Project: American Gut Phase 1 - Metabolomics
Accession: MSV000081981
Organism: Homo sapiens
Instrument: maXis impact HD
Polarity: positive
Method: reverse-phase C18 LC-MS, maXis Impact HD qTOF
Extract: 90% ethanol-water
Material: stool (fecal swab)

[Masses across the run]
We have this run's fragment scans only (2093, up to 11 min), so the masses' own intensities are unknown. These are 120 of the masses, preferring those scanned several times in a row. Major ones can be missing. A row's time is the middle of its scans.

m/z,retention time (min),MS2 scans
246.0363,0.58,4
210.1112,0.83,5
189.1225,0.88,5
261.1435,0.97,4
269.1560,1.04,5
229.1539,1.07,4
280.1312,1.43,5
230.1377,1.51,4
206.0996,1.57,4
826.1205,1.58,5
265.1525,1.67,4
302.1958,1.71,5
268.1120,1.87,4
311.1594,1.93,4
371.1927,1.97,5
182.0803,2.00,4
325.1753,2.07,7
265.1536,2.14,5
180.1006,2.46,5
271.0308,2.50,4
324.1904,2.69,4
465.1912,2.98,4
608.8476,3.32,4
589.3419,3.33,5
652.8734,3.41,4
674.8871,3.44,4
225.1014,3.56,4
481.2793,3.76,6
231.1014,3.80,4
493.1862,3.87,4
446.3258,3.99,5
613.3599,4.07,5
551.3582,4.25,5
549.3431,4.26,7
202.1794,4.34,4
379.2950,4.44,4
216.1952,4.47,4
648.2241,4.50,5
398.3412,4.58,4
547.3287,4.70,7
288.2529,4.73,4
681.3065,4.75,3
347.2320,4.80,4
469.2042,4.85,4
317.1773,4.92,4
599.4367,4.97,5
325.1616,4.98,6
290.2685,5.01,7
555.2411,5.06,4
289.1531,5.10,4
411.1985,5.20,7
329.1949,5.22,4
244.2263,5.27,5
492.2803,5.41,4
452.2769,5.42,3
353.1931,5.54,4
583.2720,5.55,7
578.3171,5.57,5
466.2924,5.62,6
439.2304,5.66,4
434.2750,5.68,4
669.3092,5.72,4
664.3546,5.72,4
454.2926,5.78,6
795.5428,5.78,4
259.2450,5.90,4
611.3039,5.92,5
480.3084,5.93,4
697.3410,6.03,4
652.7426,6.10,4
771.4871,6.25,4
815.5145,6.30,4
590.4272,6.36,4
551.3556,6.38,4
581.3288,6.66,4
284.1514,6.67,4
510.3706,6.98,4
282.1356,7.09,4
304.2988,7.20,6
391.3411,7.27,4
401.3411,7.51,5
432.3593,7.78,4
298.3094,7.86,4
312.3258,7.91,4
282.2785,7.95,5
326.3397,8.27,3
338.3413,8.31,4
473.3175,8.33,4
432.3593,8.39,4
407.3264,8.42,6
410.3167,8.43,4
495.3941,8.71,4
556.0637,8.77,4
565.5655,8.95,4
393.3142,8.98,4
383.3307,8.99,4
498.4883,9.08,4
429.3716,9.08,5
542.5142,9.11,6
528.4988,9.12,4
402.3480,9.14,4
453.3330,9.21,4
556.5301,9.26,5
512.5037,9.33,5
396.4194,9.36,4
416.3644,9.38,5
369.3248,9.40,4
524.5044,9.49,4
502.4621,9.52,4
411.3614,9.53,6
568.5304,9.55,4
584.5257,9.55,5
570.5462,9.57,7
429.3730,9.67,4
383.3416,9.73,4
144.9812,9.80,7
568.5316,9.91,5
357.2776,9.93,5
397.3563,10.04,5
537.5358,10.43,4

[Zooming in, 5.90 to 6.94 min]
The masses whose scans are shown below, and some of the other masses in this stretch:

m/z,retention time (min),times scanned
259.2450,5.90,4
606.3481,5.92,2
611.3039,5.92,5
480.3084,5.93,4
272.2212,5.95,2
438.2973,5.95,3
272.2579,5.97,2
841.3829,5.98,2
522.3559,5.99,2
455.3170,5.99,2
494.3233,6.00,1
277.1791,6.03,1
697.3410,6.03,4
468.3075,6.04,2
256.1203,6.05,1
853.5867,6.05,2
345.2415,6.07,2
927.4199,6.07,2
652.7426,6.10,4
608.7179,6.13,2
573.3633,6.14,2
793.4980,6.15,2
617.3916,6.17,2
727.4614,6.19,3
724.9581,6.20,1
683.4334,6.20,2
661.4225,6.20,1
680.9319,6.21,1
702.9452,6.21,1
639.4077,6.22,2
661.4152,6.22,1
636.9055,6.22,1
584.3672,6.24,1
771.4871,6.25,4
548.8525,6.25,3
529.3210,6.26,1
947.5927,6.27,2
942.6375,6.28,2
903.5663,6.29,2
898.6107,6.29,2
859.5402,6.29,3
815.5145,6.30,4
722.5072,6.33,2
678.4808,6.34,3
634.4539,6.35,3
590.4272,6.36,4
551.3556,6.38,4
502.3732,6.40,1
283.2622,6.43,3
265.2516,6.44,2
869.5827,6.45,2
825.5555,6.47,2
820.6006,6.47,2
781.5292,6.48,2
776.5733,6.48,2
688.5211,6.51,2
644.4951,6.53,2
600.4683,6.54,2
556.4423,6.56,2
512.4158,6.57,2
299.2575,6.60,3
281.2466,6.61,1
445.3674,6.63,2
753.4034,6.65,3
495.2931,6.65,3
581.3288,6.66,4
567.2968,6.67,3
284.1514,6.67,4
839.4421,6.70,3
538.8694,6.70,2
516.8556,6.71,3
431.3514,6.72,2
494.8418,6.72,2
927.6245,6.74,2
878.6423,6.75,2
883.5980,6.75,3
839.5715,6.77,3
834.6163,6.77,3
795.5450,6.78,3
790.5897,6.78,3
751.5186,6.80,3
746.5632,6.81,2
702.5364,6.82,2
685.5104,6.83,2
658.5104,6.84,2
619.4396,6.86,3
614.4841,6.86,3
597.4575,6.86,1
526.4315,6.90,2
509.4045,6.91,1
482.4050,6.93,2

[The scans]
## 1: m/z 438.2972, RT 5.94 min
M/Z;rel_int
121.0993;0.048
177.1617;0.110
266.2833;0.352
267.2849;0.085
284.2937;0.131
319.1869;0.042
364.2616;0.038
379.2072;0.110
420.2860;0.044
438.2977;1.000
Likely the lipid LPE O-16:1 (C21H44NO6P, [M+H]+). Confidence 0.81.
Peak formulas, by exact mass: 121.0993 C9H13+; 177.1617 C13H21+; 266.2833 C18H36N+ (C3H9O6P lost); 284.2937 C18H38NO+ (C3H7O5P lost); 364.2616 C18H39NO4P+ (C3H6O2 lost); 420.2860 C21H43NO5P+ (H2O lost); 438.2977 C21H45NO6P+ precursor

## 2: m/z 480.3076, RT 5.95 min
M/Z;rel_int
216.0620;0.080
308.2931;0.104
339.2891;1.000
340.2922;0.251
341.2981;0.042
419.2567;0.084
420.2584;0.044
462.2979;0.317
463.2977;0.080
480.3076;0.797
Lipid: LPE 18:1 (C23H46NO7P, [M+H]+).
Peak formulas, by exact mass: 216.0620 C5H15NO6P+; 308.2931 C20H38NO+ (C3H9O6P lost); 339.2891 C21H39O3+ (C2H8NO4P lost); 419.2567 C21H40O6P+ (C2H7NO lost); 462.2979 C23H45NO6P+ (H2O lost); 480.3076 C23H47NO7P+ precursor

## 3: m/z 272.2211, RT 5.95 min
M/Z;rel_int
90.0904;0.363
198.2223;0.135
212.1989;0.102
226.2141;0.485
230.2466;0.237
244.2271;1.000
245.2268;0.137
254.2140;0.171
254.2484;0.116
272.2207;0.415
Likely formula C15H29NO3 ([M+H]+, ion C15H30NO3+). Confidence 0.84.
Peak formulas, by exact mass: 90.0904 C4H12NO+ (C11H18O2 lost); 198.2223 C13H28N+ (C2H2O3 lost); 212.1989 C13H26NO+ (C2H4O2 lost); 226.2141 C14H28NO+ (CH2O2 lost); 244.2271 C14H30NO2+ (CO lost); 272.2207 C15H30NO3+ precursor

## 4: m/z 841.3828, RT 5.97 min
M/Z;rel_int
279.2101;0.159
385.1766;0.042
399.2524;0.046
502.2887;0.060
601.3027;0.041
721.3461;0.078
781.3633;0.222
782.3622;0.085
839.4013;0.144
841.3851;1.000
Best ion formula, uncertain: C39H62NaO18+. Another ion of the same compound would help confirm this. Confidence 0.75.
Peak formulas, by exact mass: 279.2101 C21H27+; 399.2524 C25H35O4+; 841.3851 C39H62NaO18+ precursor

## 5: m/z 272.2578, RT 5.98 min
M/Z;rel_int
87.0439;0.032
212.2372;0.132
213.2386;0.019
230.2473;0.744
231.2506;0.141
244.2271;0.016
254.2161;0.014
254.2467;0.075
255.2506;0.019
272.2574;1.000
Tentatively N-dodecyl-N-(2-hydroxyethyl)acetamide, CCCCCCCCCCCCN(CCO)C(C)=O or a related isomer (C16H33NO2, [M+H]+). Confidence 0.70.
Peak formulas, by exact mass: 87.0439 C4H7O2+ (C12H27N lost); 212.2372 C14H30N+ (C2H4O2 lost); 230.2473 C14H32NO+ (C2H2O lost); 254.2467 C16H32NO+ (H2O lost); 272.2574 C16H34NO2+ precursor

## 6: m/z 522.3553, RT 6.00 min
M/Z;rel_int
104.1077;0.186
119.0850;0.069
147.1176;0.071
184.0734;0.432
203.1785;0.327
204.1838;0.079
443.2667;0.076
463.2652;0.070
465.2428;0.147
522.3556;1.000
lysophosphatidylcholine; LPC 18:1; C26H52NO7P; [M+H]+.
Peak formulas, by exact mass: 104.1077 C5H14NO+; 119.0850 C9H11+; 203.1785 C15H23+; 522.3556 C26H53NO7P+ precursor

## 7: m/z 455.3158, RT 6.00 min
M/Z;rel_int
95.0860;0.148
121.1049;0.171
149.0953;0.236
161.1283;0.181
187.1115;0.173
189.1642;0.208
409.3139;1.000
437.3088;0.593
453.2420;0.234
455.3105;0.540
Best ion formula, uncertain: C29H43O4+.

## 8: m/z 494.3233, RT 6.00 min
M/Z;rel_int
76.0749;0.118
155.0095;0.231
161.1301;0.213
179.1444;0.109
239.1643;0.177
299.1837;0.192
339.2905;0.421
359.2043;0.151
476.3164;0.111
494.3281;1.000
Fragments with one fitting formula: 76.0749 C3H10NO+.

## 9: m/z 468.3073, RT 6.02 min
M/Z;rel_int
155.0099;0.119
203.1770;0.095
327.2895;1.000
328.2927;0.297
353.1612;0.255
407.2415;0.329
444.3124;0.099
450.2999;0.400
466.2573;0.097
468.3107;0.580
Level 3: LPE 17:0 | C22H46NO7P | [M+H]+.
Peak formulas, by exact mass: 155.0099 C3H8O5P+; 203.1770 C15H23+; 327.2895 C20H39O3+ (C2H8NO4P lost); 468.3107 C22H47NO7P+ precursor

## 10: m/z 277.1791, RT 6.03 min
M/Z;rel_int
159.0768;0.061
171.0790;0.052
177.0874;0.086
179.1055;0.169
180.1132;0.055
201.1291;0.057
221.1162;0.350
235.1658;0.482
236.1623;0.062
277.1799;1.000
Composition C17H25O3+; not identified further.

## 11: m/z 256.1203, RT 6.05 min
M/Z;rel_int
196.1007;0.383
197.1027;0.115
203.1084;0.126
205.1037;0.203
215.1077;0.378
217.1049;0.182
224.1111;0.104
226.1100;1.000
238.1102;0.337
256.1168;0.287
Losses from the precursor: H2O to 238.1102, CH2O to 226.1100. Tentative formulas, best first: C12H19ClN3O+, score 0.47.

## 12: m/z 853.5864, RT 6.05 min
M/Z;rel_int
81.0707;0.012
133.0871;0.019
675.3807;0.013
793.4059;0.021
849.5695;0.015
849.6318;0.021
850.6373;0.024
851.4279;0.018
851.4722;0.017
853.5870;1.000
Best ion formula, uncertain: C42H86NaO15+. Another ion of the same compound would help confirm this.

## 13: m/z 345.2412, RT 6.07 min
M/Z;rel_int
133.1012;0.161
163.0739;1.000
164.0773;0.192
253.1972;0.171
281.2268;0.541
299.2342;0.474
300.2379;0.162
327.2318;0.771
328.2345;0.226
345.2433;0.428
Composition C22H33O3+; not identified further. Confidence 1.00.
Peak formulas, by exact mass: 133.1012 C10H13+; 163.0739 C10H11O2+ (C12H22O lost); 281.2268 C21H29+ (CH2O2 + H2O lost); 299.2342 C21H31O+ (CH2O2 lost); 327.2318 C22H31O2+ (H2O lost); 345.2433 C22H33O3+ precursor

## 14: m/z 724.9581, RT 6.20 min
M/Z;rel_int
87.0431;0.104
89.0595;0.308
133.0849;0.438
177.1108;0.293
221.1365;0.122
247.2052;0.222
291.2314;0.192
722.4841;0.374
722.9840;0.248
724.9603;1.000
Fragments with one fitting formula: 89.0595 C4H9O2+, 87.0431 C4H7O2+. Commonly read as 89.0595 (polyethylene glycol unit), though other structures fit.

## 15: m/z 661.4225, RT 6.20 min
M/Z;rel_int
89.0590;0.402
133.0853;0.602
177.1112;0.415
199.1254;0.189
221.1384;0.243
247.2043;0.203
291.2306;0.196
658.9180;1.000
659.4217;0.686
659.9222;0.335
Fragments with one fitting formula: 89.0590 C4H9O2+. Commonly read as 89.0590 (polyethylene glycol unit), though other structures fit.

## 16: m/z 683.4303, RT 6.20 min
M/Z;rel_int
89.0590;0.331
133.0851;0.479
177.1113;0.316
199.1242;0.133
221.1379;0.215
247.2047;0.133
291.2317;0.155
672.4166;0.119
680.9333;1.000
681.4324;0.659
Best ion formula, uncertain: C35H64NaO11+. This scan alone may not settle the call.

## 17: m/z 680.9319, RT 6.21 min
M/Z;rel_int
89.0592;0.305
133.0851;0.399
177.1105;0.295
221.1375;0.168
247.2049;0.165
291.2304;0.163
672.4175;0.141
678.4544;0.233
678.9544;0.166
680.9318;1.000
Fragments with one fitting formula: 89.0592 C4H9O2+. Commonly read as 89.0592 (polyethylene glycol unit), though other structures fit.

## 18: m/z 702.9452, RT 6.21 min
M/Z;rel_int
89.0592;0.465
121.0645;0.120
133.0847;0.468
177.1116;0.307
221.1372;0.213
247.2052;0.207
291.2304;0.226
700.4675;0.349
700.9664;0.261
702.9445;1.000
Fragments with one fitting formula: 89.0592 C4H9O2+. Commonly read as 89.0592 (polyethylene glycol unit), though other structures fit.

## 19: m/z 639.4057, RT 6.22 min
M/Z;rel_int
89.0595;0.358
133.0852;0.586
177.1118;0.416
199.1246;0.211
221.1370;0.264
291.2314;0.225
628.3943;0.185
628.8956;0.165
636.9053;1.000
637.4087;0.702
Best ion formula, uncertain: C33H60NaO10+. Another ion of the same compound would help confirm this.

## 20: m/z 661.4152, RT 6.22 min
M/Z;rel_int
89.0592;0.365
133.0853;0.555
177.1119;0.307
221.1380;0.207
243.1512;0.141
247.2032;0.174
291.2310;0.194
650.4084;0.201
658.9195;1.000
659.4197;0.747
Fragments with one fitting formula: 89.0592 C4H9O2+. Commonly read as 89.0592 (polyethylene glycol unit), though other structures fit.

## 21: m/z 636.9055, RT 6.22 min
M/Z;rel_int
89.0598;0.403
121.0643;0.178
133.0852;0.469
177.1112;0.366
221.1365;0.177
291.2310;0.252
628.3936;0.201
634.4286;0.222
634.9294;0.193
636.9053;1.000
Fragments with one fitting formula: 89.0598 C4H9O2+. Commonly read as 89.0598 (polyethylene glycol unit), though other structures fit.

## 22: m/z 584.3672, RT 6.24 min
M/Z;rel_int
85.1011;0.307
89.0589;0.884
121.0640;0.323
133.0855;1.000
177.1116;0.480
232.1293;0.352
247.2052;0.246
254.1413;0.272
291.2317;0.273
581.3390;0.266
Fragments with one fitting formula: 89.0589 C4H9O2+, 85.1011 C6H13+. Commonly read as 89.0589 (polyethylene glycol unit), though other structures fit.

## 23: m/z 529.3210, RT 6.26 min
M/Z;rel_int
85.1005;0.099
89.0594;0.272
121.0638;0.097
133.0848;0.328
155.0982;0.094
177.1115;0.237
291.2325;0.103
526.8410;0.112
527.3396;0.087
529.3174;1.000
Fragments with one fitting formula: 89.0594 C4H9O2+, 85.1005 C6H13+. Commonly read as 89.0594 (polyethylene glycol unit), though other structures fit.

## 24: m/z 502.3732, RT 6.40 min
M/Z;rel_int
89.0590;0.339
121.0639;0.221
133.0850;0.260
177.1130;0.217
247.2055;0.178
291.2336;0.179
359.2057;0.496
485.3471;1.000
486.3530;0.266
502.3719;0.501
Composition C27H52NO7+; not identified further. Confidence 0.90.
Peak formulas, by exact mass: 121.0639 C8H9O+; 247.2055 C17H27O+; 359.2057 C18H31O7+ (C9H21N lost); 485.3471 C27H49O7+ (NH3 lost); 502.3719 C27H52NO7+ precursor

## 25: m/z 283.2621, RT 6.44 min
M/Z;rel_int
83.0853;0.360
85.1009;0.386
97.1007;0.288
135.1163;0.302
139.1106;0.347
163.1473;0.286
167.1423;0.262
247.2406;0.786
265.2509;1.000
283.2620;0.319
Composition C18H35O2+; not identified further. Confidence 1.00.
Peak formulas, by exact mass: 83.0853 C6H11+; 85.1009 C6H13+ (C12H22O2 lost); 97.1007 C7H13+ (C11H22O2 lost); 135.1163 C10H15+; 139.1106 C9H15O+ (C9H20O lost); 167.1423 C11H19O+ (C7H16O lost); 247.2406 C18H31+ (2 H2O lost); 265.2509 C18H33O+ (H2O lost); 283.2620 C18H35O2+ precursor

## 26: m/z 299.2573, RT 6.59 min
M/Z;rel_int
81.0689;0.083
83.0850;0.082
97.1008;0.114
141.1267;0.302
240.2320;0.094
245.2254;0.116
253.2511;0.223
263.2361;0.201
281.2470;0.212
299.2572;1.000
Composition C18H35O3+; not identified further. Confidence 1.00.
Peak formulas, by exact mass: 81.0689 C6H9+; 83.0850 C6H11+; 97.1008 C7H13+; 141.1267 C9H17O+ (C9H18O2 lost); 245.2254 C18H29+ (3 H2O lost); 253.2511 C17H33O+ (CH2O2 lost); 263.2361 C18H31O+ (2 H2O lost); 281.2470 C18H33O2+ (H2O lost); 299.2572 C18H35O3+ precursor

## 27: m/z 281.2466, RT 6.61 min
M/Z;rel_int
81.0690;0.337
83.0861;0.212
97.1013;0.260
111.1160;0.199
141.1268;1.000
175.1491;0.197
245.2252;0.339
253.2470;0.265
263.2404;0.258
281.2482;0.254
Composition C18H33O2+; not identified further. Confidence 1.00.
Peak formulas, by exact mass: 81.0690 C6H9+; 83.0861 C6H11+ (C12H22O2 lost); 97.1013 C7H13+ (C11H20O2 lost); 111.1160 C8H15+ (C10H18O2 lost); 141.1268 C9H17O+ (C9H16O lost); 245.2252 C18H29+ (2 H2O lost); 281.2482 C18H33O2+ precursor

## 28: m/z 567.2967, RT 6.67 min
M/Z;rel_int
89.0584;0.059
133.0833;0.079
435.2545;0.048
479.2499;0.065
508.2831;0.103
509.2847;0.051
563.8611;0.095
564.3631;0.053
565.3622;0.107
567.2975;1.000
Losses from the precursor: C5H8O4 to 435.2545. Fragments with one fitting formula: 89.0584 C4H9O2+. Commonly read as 89.0584 (polyethylene glycol unit), though other structures fit.

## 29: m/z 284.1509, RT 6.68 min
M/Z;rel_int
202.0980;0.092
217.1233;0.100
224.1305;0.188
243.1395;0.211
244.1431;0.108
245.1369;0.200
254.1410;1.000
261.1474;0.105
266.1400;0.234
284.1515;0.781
Losses from the precursor: H2O to 266.1400, CH2O to 254.1410, C2H4O2 to 224.1305. Tentative formulas, best first: C14H23ClN3O+, score 0.41.

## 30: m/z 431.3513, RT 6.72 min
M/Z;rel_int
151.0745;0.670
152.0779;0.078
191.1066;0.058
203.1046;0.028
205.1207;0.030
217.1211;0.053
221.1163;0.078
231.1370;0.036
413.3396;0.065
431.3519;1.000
Composition C28H47O3+; not identified further. Confidence 1.00.
Peak formulas, by exact mass: 151.0745 C9H11O2+; 191.1066 C12H15O2+; 203.1046 C13H15O2+; 205.1207 C13H17O2+; 217.1211 C14H17O2+; 221.1163 C13H17O3+; 231.1370 C15H19O2+; 413.3396 C28H45O2+ (H2O lost); 431.3519 C28H47O3+ precursor

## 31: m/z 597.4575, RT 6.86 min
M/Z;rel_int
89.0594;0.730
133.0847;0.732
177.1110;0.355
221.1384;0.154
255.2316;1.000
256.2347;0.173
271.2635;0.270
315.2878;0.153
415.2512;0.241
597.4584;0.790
Likely formula C31H64O10 ([M+H]+, ion C31H65O10+). Confidence 0.90. Class: Organooxygen compounds.
Peak formulas, by exact mass: 89.0594 C4H9O2+; 133.0847 C6H13O3+; 177.1110 C8H17O4+; 221.1384 C10H21O5+; 255.2316 C16H31O2+; 271.2635 C17H35O2+; 315.2878 C19H39O3+; 415.2512 C18H39O10+ (C13H26 lost); 597.4584 C31H65O10+ precursor
Chance of each structure for C31H64O10 [M+H]+: CCCCCCCCCCCCCOCCOCCOCCOCCOCCOCCOCCOCCOCCO 32%; CC(C)CCCCCCCCCCOCCOCCOCCOCCOCCOCCOCCOCCOCCO 5%; CCCCCCCCCCC(C)COCCOCCOCCOCCOCCOCCOCCOCCOCCO 4%; not listed 59%

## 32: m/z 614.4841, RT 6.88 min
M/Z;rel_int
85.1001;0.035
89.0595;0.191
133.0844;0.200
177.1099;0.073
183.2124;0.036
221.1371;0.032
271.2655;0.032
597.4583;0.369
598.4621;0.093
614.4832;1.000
Appears at about the same time as scan 31, and together they fit one molecule, C31H64O10, as [M+H]+ there and [M+NH4]+ here. Tentatively CCCCCCCCCCCCCOCCOCCOCCOCCOCCOCCOCCOCCOCCO or a related isomer (C31H64O10, [M+NH4]+). Confidence 0.51.
Peak formulas, by exact mass: 85.1001 C6H13+; 89.0595 C4H9O2+; 133.0844 C6H13O3+; 177.1099 C8H17O4+; 221.1371 C10H21O5+; 597.4583 C31H65O10+ (NH3 lost)
Chance of each structure for C31H64O10 [M+NH4]+: CCCCCCCCCCCCCOCCOCCOCCOCCOCCOCCOCCOCCOCCO 37%; CC(C)CCCCCCCCCCOCCOCCOCCOCCOCCOCCOCCOCCOCCO 6%; CCCCCCCCCCC(C)COCCOCCOCCOCCOCCOCCOCCOCCOCCO 4%; not listed 53%

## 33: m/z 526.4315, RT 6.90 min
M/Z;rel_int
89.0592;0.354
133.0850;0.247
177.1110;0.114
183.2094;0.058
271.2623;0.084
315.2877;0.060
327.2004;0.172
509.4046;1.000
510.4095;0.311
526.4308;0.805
Likely formula C27H56O8 ([M+NH4]+, ion C27H60NO8+). Confidence 0.92.
Peak formulas, by exact mass: 183.2094 C13H27+; 271.2623 C17H35O2+; 327.2004 C14H31O8+ (C13H29N lost); 509.4046 C27H57O8+ (NH3 lost); 526.4308 C27H60NO8+ precursor
Chance of each structure for C27H56O8 [M+NH4]+: CCCCCCCCCCCCCOCCOCCOCCOCCOCCOCCOCCO 23%; CC(C)CCCCCCCCCCOCCOCCOCCOCCOCCOCCOCCO 16%; not listed 61%

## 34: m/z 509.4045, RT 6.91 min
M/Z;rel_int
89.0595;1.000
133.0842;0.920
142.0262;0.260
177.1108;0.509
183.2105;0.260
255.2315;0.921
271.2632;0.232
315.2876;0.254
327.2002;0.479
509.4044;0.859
Appears at about the same time as scan 33, and together they fit one molecule, C27H56O8, as [M+NH4]+ there and [M+H]+ here. So this ion is probably C27H57O8+.
Peak formulas, by exact mass: 183.2105 C13H27+; 255.2315 C16H31O2+; 271.2632 C17H35O2+; 315.2876 C19H39O3+ (C8H18O5 lost); 327.2002 C14H31O8+ (C13H26 lost); 509.4044 C27H57O8+ precursor
Chance of each structure for C27H56O8 [M+H]+: CCCCCCCCCCCCCOCCOCCOCCOCCOCCOCCOCCO 20%; CC(C)CCCCCCCCCCOCCOCCOCCOCCOCCOCCOCCO 5%; not listed 75%

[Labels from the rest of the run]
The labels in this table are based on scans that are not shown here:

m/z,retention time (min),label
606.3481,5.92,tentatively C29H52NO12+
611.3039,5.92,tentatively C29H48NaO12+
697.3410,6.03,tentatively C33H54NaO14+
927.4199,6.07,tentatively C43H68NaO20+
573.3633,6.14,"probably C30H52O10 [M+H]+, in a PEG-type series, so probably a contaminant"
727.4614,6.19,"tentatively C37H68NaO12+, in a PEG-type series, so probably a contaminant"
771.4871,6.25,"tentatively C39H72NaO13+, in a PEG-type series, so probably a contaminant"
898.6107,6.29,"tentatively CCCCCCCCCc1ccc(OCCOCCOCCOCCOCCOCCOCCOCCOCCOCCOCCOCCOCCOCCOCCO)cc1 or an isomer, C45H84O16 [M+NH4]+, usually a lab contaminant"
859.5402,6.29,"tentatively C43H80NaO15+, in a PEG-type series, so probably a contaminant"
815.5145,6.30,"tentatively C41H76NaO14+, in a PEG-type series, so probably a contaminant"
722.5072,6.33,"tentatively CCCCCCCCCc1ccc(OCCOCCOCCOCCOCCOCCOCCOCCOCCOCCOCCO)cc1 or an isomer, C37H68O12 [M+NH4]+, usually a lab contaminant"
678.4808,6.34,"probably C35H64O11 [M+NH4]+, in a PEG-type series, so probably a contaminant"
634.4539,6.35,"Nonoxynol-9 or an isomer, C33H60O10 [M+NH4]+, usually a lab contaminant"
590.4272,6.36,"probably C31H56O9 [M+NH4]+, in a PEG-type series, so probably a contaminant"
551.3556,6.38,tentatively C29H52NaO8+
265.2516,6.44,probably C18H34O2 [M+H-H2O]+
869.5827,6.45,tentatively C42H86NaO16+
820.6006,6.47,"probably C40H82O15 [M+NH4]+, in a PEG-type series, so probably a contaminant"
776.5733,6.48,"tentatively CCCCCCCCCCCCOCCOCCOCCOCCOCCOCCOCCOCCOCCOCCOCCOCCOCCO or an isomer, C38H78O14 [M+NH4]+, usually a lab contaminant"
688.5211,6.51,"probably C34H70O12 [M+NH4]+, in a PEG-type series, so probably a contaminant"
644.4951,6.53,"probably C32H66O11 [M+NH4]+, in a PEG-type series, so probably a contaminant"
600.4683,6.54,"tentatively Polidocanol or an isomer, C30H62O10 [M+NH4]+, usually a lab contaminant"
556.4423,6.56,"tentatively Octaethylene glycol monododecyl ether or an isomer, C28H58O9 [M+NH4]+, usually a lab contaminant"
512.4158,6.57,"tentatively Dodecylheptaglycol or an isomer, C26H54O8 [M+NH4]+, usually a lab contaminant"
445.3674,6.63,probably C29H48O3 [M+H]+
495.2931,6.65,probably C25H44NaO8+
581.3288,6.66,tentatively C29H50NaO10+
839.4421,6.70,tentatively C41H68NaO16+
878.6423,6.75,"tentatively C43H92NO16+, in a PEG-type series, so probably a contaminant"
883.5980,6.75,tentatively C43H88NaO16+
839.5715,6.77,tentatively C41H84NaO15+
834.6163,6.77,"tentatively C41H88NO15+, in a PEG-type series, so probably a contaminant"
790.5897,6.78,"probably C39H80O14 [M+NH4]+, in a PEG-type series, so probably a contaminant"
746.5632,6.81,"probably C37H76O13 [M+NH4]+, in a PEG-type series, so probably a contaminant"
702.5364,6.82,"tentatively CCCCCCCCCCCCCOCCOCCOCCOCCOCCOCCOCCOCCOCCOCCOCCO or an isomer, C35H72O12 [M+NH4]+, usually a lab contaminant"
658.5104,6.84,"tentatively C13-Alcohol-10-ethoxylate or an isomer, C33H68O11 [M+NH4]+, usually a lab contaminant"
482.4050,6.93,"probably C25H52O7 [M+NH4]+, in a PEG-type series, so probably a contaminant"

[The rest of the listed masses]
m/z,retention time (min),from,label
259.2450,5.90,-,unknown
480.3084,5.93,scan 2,"LPE 18:1, C23H46NO7P [M+H]+"
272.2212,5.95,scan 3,probably C15H29NO3 [M+H]+
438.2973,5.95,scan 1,"likely LPE O-16:1, C21H44NO6P [M+H]+"
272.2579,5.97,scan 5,"tentatively N-dodecyl-N-(2-hydroxyethyl)acetamide or an isomer, C16H33NO2 [M+H]+, usually a lab contaminant"
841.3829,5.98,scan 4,tentatively C39H62NaO18+
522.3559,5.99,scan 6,"LPC 18:1, C26H52NO7P [M+H]+"
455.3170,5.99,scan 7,tentatively C29H43O4+
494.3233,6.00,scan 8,unknown
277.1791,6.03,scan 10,probably C17H25O3+
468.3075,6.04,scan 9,"LPE 17:0, C22H46NO7P [M+H]+"
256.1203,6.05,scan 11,unknown
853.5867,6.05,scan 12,tentatively C42H86NaO15+
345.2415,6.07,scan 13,C22H33O3+
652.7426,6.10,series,"likely an ethoxylated polymer, in a series 44.026 Da apart in neutral mass"
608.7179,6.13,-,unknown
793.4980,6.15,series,"likely an ethoxylated polymer, in a series 44.026 Da apart in neutral mass"
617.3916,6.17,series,"likely an ethoxylated polymer, in a series 44.026 Da apart in neutral mass"
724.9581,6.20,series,"likely an ethoxylated polymer, in a series 44.026 Da apart in neutral mass"
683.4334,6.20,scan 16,"tentatively C35H64NaO11+, in a PEG-type series, so probably a contaminant"
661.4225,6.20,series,"likely an ethoxylated polymer, in a series 44.026 Da apart in neutral mass"
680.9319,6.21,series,"likely an ethoxylated polymer, in a series 44.026 Da apart in neutral mass"
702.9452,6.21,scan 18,unknown
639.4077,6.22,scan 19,"tentatively C33H60NaO10+, in a PEG-type series, so probably a contaminant"
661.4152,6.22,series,"likely an ethoxylated polymer, in a series 44.026 Da apart in neutral mass"
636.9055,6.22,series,"likely an ethoxylated polymer, in a series 44.026 Da apart in neutral mass"
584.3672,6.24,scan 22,unknown
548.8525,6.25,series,"likely an ethoxylated polymer, in a series 44.026 Da apart in neutral mass"
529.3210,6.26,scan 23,unknown
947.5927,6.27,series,"likely an ethoxylated polymer, in a series 44.026 Da apart in neutral mass"
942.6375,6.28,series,"likely an ethoxylated polymer, in a series 44.026 Da apart in neutral mass"
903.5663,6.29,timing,"probably [M+Na]+ of the molecule that gives 898.6107 (C45H84O16), usually a lab contaminant"
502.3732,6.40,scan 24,"C27H52NO7+, in a PEG-type series, so probably a contaminant"
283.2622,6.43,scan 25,C18H35O2+
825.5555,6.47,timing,"probably [M+Na]+ of the molecule that gives 820.6006 (C40H82O15), in a PEG-type series, so probably a contaminant"
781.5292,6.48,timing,"probably [M+Na]+ of the molecule that gives 776.5733 (C38H78O14), usually a lab contaminant"
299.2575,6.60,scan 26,C18H35O3+
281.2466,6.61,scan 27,C18H33O2+
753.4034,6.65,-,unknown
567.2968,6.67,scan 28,unknown
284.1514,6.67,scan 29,unknown
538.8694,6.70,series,"likely an ethoxylated polymer, in a series 44.026 Da apart in neutral mass"
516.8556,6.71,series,"likely an ethoxylated polymer, in a series 44.026 Da apart in neutral mass"
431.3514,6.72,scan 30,C28H47O3+
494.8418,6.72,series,"likely an ethoxylated polymer, in a series 44.026 Da apart in neutral mass"
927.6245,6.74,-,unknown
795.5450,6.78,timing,"probably [M+Na]+ of the molecule that gives 790.5897 (C39H80O14), in a PEG-type series, so probably a contaminant"
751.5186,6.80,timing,"probably [M+Na]+ of the molecule that gives 746.5632 (C37H76O13), in a PEG-type series, so probably a contaminant"
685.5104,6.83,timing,"probably [M+H]+ of the molecule that gives 702.5364 (C35H72O12), usually a lab contaminant"
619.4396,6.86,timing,"probably [M+Na]+ of the molecule that gives 614.4841 (tentatively CCCCCCCCCCCCCOCCOCCOCCOCCOCCOCCOCCOCCOCCO or an isomer), usually a lab contaminant"
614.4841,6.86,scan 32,"tentatively CCCCCCCCCCCCCOCCOCCOCCOCCOCCOCCOCCOCCOCCO or an isomer, C31H64O10 [M+NH4]+, usually a lab contaminant"
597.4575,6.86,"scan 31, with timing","probably [M+H]+ of the molecule that gives 614.4841 (tentatively CCCCCCCCCCCCCOCCOCCOCCOCCOCCOCCOCCOCCOCCO or an isomer), usually a lab contaminant"
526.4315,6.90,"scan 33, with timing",probably [M+NH4]+ of the molecule that gives 509.4045 (C27H56O8)
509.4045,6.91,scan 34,probably C27H56O8 [M+H]+

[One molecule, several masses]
- At 6.29 min, 2 masses probably come from one molecule, tentatively CCCCCCCCCc1ccc(OCCOCCOCCOCCOCCOCCOCCOCCOCCOCCOCCOCCOCCOCCOCCO)cc1 or an isomer (C45H84O16), usually a lab contaminant: 898.6107 [M+NH4]+ and 903.5663 [M+Na]+.
- At 6.47 min, 2 masses probably come from one molecule, C40H82O15, in a PEG-type series, so probably a contaminant: 820.6006 [M+NH4]+ and 825.5555 [M+Na]+.
- At 6.48 min, 2 masses probably come from one molecule, tentatively CCCCCCCCCCCCOCCOCCOCCOCCOCCOCCOCCOCCOCCOCCOCCOCCOCCO or an isomer (C38H78O14), usually a lab contaminant: 776.5733 [M+NH4]+ and 781.5292 [M+Na]+.
- At 6.78 min, 2 masses probably come from one molecule, C39H80O14, in a PEG-type series, so probably a contaminant: 790.5897 [M+NH4]+ and 795.5450 [M+Na]+.
- At 6.81 min, 2 masses probably come from one molecule, C37H76O13, in a PEG-type series, so probably a contaminant: 746.5632 [M+NH4]+ and 751.5186 [M+Na]+.
- At 6.82 min, 2 masses probably come from one molecule, tentatively CCCCCCCCCCCCCOCCOCCOCCOCCOCCOCCOCCOCCOCCOCCOCCO or an isomer (C35H72O12), usually a lab contaminant: 702.5364 [M+NH4]+ and 685.5104 [M+H]+.
- At 6.86 min, 3 masses probably come from one molecule, tentatively CCCCCCCCCCCCCOCCOCCOCCOCCOCCOCCOCCOCCOCCO or an isomer (C31H64O10), usually a lab contaminant: 614.4841 [M+NH4]+, 597.4575 [M+H]+ and 619.4396 [M+Na]+.
- At 6.91 min, 2 masses probably come from one molecule, C27H56O8: 509.4045 [M+H]+ and 526.4315 [M+NH4]+.